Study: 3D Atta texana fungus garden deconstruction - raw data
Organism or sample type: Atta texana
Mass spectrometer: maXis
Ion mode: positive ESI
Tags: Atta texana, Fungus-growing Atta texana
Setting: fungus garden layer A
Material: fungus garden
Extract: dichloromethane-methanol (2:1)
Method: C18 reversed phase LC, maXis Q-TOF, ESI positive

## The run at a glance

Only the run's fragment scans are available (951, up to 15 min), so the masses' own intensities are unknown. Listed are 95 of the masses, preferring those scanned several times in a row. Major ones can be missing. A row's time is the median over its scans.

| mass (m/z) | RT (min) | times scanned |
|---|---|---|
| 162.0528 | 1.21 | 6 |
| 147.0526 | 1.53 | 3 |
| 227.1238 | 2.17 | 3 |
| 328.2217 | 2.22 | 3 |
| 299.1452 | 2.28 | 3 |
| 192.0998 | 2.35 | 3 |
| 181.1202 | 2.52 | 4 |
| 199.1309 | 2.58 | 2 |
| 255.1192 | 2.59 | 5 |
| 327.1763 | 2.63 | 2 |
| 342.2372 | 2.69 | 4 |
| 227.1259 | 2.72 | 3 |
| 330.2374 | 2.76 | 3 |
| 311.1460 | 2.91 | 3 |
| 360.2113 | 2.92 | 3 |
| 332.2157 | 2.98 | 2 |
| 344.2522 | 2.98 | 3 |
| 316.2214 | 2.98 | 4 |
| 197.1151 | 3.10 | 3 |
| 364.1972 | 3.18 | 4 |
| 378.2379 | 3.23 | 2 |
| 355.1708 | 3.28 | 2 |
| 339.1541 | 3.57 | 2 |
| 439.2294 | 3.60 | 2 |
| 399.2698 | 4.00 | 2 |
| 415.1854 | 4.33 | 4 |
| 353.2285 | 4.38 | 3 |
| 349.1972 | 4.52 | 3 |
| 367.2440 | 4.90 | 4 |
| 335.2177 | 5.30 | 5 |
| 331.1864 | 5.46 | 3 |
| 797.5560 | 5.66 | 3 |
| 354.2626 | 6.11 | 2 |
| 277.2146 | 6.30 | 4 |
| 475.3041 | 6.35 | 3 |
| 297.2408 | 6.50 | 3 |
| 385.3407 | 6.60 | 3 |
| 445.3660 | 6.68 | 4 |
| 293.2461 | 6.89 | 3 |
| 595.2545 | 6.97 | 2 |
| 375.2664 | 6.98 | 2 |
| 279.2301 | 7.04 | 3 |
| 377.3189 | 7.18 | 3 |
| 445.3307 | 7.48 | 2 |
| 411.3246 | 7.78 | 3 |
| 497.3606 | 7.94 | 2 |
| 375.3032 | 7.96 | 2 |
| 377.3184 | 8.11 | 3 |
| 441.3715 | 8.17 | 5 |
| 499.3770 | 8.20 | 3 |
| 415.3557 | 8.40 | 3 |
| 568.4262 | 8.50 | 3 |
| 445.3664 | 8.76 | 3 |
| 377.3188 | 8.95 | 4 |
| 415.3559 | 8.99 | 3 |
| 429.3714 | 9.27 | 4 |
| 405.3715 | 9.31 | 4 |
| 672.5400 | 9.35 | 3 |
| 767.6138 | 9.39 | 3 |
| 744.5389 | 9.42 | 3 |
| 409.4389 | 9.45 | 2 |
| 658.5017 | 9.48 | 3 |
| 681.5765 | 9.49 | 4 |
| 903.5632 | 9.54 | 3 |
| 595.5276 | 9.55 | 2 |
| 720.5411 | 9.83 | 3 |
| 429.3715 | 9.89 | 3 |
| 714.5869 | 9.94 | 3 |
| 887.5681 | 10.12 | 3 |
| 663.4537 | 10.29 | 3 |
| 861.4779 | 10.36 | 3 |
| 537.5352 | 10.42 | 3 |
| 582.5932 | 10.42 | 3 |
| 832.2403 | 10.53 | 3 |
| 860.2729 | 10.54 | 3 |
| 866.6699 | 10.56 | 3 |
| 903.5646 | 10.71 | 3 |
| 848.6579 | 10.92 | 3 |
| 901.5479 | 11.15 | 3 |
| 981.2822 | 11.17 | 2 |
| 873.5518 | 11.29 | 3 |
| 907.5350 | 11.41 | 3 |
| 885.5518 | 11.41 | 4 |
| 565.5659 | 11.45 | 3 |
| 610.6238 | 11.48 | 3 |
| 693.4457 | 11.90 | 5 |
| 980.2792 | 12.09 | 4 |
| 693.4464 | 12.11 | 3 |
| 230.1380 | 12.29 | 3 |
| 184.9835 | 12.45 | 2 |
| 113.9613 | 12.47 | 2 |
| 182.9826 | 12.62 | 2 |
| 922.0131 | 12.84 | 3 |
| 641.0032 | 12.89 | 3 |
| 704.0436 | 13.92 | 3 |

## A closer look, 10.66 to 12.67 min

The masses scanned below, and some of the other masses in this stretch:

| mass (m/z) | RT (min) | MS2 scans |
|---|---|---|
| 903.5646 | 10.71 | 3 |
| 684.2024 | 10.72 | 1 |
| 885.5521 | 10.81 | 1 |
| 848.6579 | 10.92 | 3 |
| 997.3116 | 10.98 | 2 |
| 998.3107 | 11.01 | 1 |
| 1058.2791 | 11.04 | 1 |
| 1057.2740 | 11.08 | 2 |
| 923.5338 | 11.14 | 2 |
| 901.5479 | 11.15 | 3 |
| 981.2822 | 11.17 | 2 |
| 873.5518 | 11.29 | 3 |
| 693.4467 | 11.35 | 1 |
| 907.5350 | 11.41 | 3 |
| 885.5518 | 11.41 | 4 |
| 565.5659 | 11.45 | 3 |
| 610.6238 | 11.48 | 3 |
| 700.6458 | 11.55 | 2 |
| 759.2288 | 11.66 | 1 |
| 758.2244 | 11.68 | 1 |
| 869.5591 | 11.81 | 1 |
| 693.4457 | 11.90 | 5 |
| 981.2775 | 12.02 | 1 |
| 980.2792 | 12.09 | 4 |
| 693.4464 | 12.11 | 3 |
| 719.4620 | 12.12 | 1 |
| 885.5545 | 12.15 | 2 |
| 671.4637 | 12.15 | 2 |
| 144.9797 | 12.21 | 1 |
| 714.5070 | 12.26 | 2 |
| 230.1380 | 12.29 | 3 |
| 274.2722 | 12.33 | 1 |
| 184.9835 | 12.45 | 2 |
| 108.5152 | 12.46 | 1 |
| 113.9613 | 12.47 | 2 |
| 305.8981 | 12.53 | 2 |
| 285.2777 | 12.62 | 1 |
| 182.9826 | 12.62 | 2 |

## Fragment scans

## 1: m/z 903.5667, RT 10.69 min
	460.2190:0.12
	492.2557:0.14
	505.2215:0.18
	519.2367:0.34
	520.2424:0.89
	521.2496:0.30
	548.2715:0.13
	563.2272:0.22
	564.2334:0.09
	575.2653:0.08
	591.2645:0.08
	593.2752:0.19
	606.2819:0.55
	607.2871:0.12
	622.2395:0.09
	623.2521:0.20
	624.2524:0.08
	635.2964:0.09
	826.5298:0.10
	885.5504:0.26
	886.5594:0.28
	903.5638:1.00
Best ion formula, uncertain: C55H75N4O7+. A better scan would help confirm this. Confidence 0.68.
Fragment ions: 520.2424 C29H34N3O6+; 521.2496 C29H35N3O6+•; 563.2272 C33H31N4O5+; 575.2653 C35H35N4O4+; 593.2752 C35H37N4O5+; 606.2819 C38H40NO6+; 623.2521 C35H35N4O7+; 635.2964 C40H43O7+; 826.5298 C54H70N2O5+•; 885.5504 C55H73N4O6+; 886.5594 C55H74N4O6+•; 903.5638 C55H75N4O7+ precursor

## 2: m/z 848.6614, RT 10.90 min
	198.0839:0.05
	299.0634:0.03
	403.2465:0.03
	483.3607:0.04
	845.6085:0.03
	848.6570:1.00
Best ion formula, uncertain: C48H91NNaO9+. Another ion of the same compound would help confirm this.

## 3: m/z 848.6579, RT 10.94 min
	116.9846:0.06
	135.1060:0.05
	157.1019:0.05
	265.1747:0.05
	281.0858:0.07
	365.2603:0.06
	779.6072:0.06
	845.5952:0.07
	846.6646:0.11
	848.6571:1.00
Best ion formula, uncertain: C48H91NNaO9+. Another ion of the same compound would help confirm this.

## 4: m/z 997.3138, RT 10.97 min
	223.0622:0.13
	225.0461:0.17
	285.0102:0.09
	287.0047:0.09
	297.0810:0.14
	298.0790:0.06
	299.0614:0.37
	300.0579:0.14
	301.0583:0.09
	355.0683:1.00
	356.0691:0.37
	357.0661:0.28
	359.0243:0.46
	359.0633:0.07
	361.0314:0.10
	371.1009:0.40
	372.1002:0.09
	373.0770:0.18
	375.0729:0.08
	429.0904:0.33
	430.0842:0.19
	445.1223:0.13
Likely siloxane background ion. Confidence 0.95.

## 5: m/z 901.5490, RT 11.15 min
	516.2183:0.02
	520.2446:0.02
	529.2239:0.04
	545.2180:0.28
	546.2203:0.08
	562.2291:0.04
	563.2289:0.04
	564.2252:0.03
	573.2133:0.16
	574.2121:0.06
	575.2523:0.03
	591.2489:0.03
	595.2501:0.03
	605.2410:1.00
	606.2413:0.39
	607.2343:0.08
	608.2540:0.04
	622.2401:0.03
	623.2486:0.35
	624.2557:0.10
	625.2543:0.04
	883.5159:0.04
Tentatively C=Cc1c(C)c2cc3nc(c4c5[nH]c(cc6nc(cc1[nH]2)C(C=O)=C6CC)c(C)c5C(=O)C4(O)C(=O)OC)C(CCC(=O)OCC=C(C)CCCC(C)CCCC(C)CCCC(C)C)C3C or a related isomer (C55H72N4O7, [M+H]+). Confidence 0.51. Likely class: Tetrapyrroles and derivatives.
Fragment ions: 545.2180 C33H29N4O4+; 563.2289 C33H31N4O5+; 573.2133 C34H29N4O5+; 605.2410 C35H33N4O6+; 623.2486 C35H35N4O7+

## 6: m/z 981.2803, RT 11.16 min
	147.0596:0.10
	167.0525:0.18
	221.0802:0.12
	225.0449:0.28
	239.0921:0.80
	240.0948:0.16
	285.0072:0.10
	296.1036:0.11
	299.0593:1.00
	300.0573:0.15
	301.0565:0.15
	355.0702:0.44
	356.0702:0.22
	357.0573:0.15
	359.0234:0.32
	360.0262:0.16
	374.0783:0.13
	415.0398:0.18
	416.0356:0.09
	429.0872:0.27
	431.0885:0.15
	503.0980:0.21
Likely siloxane background ion. Confidence 0.95.

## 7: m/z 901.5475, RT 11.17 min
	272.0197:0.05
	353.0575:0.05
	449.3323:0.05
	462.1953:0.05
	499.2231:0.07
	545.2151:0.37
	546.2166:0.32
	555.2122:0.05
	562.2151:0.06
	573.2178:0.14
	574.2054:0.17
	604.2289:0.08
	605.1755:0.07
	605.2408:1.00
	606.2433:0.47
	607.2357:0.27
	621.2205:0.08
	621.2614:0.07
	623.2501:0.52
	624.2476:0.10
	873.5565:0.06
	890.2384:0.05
Ion C55H73N4O7+, likely [M+H]+ of C55H72N4O7; structure open. Confidence 0.78.
Possible structures for C55H72N4O7 [M+H]+ (probability): 0.52 C=Cc1c(C)c2cc3nc(c4c5[nH]c(cc6nc(cc1[nH]2)C(C=O)=C6CC)c(C)c5C(=O)C4(O)C(=O)OC)C(CCC(=O)OCC=C(C)CCCC(C)CCCC(C)CCCC(C)C)C3C; 0.48 other
Fragment ions: 449.3323 C21H45N4O6+; 462.1953 C33H24N3+; 499.2231 C30H31N2O5+; 546.2166 C34H30N2O5+•; 555.2122 C32H31N2O7+; 605.2408 C35H33N4O6+; 621.2614 C37H37N2O7+; 623.2501 C35H35N4O7+

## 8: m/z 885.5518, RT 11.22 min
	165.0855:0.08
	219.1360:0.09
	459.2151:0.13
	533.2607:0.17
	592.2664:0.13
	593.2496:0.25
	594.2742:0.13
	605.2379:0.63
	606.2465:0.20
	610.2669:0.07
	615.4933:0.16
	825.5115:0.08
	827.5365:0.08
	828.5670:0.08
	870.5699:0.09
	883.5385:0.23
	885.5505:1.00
Best ion formula, uncertain: C55H73N4O6+. A better scan would help confirm this. Confidence 0.73.
Possible structures for C55H72N4O6 [M+H]+ (probability): 0.13 Pheophytin-b, C=Cc1c(C)c2cc3nc(c4c5[nH]c(cc6nc(cc1[nH]2)C(C=O)=C6CC)c(C)c5C(=O)C4C(=O)OC)C(CCC(=O)OCC=C(C)CCCC(C)CCCC(C)CCCC(C)C)C3C; 0.06 C=CC1=C(C)c2cc3[nH]c(c4c5nc(cc6[nH]c(cc1n2)c(C=O)c6CC)C(C)=C5C(=O)C4C(=O)OC)C(CCC(=O)OCC=C(C)CCCC(C)CCCC(C)CCCC(C)C)C3C; 0.03 C=Cc1c(C=O)c2cc3nc(c4c5[nH]c(cc6nc(cc1[nH]2)C(C)=C6CC)c(C)c5C(=O)C4C(=O)OC)C(CCC(=O)OCC=C(C)CCCC(C)CCCC(C)CCCC(C)C)C3C; 0.78 other
Fragment ions: 219.1360 C12H17N3O+•; 592.2664 C37H38NO6+; 593.2496 C35H35N3O6+•; 605.2379 C35H33N4O6+; 606.2465 C35H34N4O6+•; 615.4933 C46H63+; 827.5365 C54H71N2O5+; 885.5505 C55H73N4O6+ precursor

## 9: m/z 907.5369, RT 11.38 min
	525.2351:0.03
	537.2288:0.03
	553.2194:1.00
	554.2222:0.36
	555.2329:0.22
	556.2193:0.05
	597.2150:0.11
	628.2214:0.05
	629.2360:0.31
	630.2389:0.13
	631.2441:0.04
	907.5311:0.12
Best ion formula, uncertain: C55H72N4NaO6+. Confidence 0.51.
Possible structures for C55H72N4O6 [M+Na]+ (probability): 0.12 Pheophytin-b, C=Cc1c(C)c2cc3nc(c4c5[nH]c(cc6nc(cc1[nH]2)C(C=O)=C6CC)c(C)c5C(=O)C4C(=O)OC)C(CCC(=O)OCC=C(C)CCCC(C)CCCC(C)CCCC(C)C)C3C; 0.88 other
Fragment ions: 553.2194 C33H30N4NaO3+; 555.2329 C30H34N3NaO6+•; 556.2193 C33H31N3NaO4+; 907.5311 C55H72N4NaO6+ precursor

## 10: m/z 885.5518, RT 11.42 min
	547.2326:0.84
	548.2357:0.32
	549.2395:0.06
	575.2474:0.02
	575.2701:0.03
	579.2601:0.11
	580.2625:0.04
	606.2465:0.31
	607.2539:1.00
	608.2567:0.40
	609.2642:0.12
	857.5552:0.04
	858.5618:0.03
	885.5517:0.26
Ion C55H73N4O6+, likely [M+H]+ of C55H72N4O6; structure open. Confidence 0.90. Likely class: Tetrapyrroles and derivatives.
Fragment ions: 547.2326 C33H31N4O4+; 579.2601 C34H35N4O5+; 606.2465 C35H34N4O6+•; 607.2539 C35H35N4O6+; 885.5517 C55H73N4O6+ precursor

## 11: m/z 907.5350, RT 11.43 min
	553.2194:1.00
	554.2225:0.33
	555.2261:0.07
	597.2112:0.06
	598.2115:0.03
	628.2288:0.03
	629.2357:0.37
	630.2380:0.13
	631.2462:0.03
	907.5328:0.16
Appears at about the same time as scan 10, and together they fit one molecule, C55H72N4O6, as [M+H]+ there and [M+Na]+ here. The ion is then C55H72N4NaO6+.
Possible structures for C55H72N4O6 [M+Na]+ (probability): 0.13 Pheophytin-b, C=Cc1c(C)c2cc3nc(c4c5[nH]c(cc6nc(cc1[nH]2)C(C=O)=C6CC)c(C)c5C(=O)C4C(=O)OC)C(CCC(=O)OCC=C(C)CCCC(C)CCCC(C)CCCC(C)C)C3C; 0.87 other
Fragment ions: 553.2194 C33H30N4NaO3+; 597.2112 C34H30N4NaO5+; 907.5328 C55H72N4NaO6+ precursor

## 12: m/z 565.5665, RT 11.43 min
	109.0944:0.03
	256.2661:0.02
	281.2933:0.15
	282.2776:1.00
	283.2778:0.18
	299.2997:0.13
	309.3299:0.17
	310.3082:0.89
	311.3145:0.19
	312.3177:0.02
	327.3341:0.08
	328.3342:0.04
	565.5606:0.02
Composition C36H73N2O2+; not identified further. A better scan would help confirm this.

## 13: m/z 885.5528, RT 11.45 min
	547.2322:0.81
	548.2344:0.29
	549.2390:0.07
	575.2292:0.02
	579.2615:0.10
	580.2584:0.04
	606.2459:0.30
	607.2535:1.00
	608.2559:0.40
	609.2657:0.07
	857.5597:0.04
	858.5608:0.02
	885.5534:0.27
Ion C55H73N4O6+, likely [M+H]+ of C55H72N4O6; structure open. Confidence 0.90.
Fragment ions: 547.2322 C33H31N4O4+; 579.2615 C34H35N4O5+; 606.2459 C35H34N4O6+•; 607.2535 C35H35N4O6+; 885.5534 C55H73N4O6+ precursor

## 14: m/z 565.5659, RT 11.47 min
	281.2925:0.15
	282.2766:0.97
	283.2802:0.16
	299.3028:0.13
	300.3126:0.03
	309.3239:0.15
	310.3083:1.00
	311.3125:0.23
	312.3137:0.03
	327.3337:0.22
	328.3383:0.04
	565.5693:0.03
Composition C36H73N2O2+; not identified further. A better scan would help confirm this.

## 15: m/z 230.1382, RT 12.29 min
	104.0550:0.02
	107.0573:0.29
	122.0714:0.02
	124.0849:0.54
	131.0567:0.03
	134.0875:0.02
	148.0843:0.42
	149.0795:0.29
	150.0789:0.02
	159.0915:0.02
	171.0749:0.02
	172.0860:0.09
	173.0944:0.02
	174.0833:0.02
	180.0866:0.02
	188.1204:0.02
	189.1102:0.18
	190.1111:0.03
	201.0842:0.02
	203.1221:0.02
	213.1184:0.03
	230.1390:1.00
Composition C12H16N5+; not identified further. A better scan would help confirm this. Some main peaks are unassigned, so the spectrum may be mixed.

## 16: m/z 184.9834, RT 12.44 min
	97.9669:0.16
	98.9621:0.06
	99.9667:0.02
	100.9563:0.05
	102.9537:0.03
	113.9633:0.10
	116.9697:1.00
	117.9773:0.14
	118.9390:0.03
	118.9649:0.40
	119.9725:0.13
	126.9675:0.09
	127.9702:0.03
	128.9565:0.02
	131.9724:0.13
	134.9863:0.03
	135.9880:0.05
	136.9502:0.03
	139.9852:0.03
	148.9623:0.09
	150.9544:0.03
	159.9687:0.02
Likely inorganic or metal-containing ion. Confidence 0.80.

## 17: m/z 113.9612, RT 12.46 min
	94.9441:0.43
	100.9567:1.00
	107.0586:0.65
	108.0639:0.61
Likely inorganic or metal-containing ion. A better scan would help confirm this. Confidence 0.66.

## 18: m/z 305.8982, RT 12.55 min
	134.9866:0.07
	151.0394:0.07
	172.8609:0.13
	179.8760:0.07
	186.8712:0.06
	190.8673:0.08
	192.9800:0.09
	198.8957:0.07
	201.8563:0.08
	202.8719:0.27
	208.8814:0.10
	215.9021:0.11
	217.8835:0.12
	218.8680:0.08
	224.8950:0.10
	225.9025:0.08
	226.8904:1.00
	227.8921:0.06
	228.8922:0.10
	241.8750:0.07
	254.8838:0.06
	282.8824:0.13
Likely inorganic or metal-containing ion. Confidence 0.65.

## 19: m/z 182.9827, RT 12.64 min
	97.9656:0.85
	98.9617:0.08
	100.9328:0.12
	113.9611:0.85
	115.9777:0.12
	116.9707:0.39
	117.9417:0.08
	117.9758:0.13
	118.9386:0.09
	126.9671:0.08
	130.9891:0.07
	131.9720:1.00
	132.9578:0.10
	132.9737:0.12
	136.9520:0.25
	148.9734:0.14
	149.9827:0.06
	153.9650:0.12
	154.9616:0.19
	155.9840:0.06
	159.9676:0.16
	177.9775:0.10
Likely inorganic or metal-containing ion. Confidence 0.80.

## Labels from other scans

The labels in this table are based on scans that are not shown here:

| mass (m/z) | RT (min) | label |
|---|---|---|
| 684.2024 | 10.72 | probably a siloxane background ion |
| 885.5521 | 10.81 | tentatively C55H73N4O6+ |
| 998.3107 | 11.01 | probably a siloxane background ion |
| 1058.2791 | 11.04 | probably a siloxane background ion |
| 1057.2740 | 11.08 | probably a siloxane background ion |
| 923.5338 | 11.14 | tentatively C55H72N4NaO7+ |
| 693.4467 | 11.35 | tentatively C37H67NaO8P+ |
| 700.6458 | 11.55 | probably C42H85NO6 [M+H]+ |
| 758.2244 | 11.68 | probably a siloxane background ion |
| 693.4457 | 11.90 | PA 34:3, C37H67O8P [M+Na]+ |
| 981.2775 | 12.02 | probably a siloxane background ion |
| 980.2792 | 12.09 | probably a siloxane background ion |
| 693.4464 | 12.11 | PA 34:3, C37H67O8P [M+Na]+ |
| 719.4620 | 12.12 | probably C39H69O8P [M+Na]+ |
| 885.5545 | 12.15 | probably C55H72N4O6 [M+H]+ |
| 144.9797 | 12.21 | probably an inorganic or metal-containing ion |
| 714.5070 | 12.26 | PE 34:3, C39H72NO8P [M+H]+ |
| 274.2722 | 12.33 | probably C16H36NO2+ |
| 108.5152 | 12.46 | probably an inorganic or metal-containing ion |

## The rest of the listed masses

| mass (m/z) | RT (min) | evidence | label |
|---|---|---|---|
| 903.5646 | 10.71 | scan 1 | tentatively C55H75N4O7+ |
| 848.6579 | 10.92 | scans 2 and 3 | tentatively C48H91NNaO9+ |
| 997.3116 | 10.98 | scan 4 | probably a siloxane background ion |
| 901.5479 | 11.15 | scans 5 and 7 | tentatively C=Cc1c(C)c2cc3nc(c4c5[nH]c(cc6nc(cc1[nH]2)C(C=O)=C6CC)c(C)c5C(=O)C4(O)C(=O)OC)C(CCC(=O)OCC=C(C)CCCC(C)CCCC(C)CCCC(C)C)C3C or an isomer, C55H72N4O7 [M+H]+ |
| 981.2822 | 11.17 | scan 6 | probably a siloxane background ion |
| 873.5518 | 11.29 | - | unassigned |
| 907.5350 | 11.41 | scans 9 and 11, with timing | probably [M+Na]+ of the molecule that gives 885.5518 (C55H72N4O6) |
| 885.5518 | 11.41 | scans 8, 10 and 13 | probably C55H72N4O6 [M+H]+ |
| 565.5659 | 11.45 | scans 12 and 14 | probably C36H73N2O2+ |
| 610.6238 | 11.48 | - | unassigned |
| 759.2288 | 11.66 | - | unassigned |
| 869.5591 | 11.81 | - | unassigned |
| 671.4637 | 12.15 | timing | probably [M+H]+ of the molecule that gives 693.4464 (PA 34:3) |
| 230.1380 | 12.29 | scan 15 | probably C12H16N5+ (the spectrum may be mixed) |
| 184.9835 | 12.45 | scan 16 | probably an inorganic or metal-containing ion |
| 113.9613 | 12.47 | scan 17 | probably an inorganic or metal-containing ion |
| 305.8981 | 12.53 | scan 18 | probably an inorganic or metal-containing ion |
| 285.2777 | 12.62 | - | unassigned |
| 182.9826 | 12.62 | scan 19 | probably an inorganic or metal-containing ion |

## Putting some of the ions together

- At 11.41 min, 2 masses probably come from one molecule, C55H72N4O6: 885.5518 [M+H]+ and 907.5350 [M+Na]+.
- At 12.11 min, 2 masses probably come from one molecule, PA 34:3 (C37H67O8P): 693.4464 [M+Na]+ and 671.4637 [M+H]+.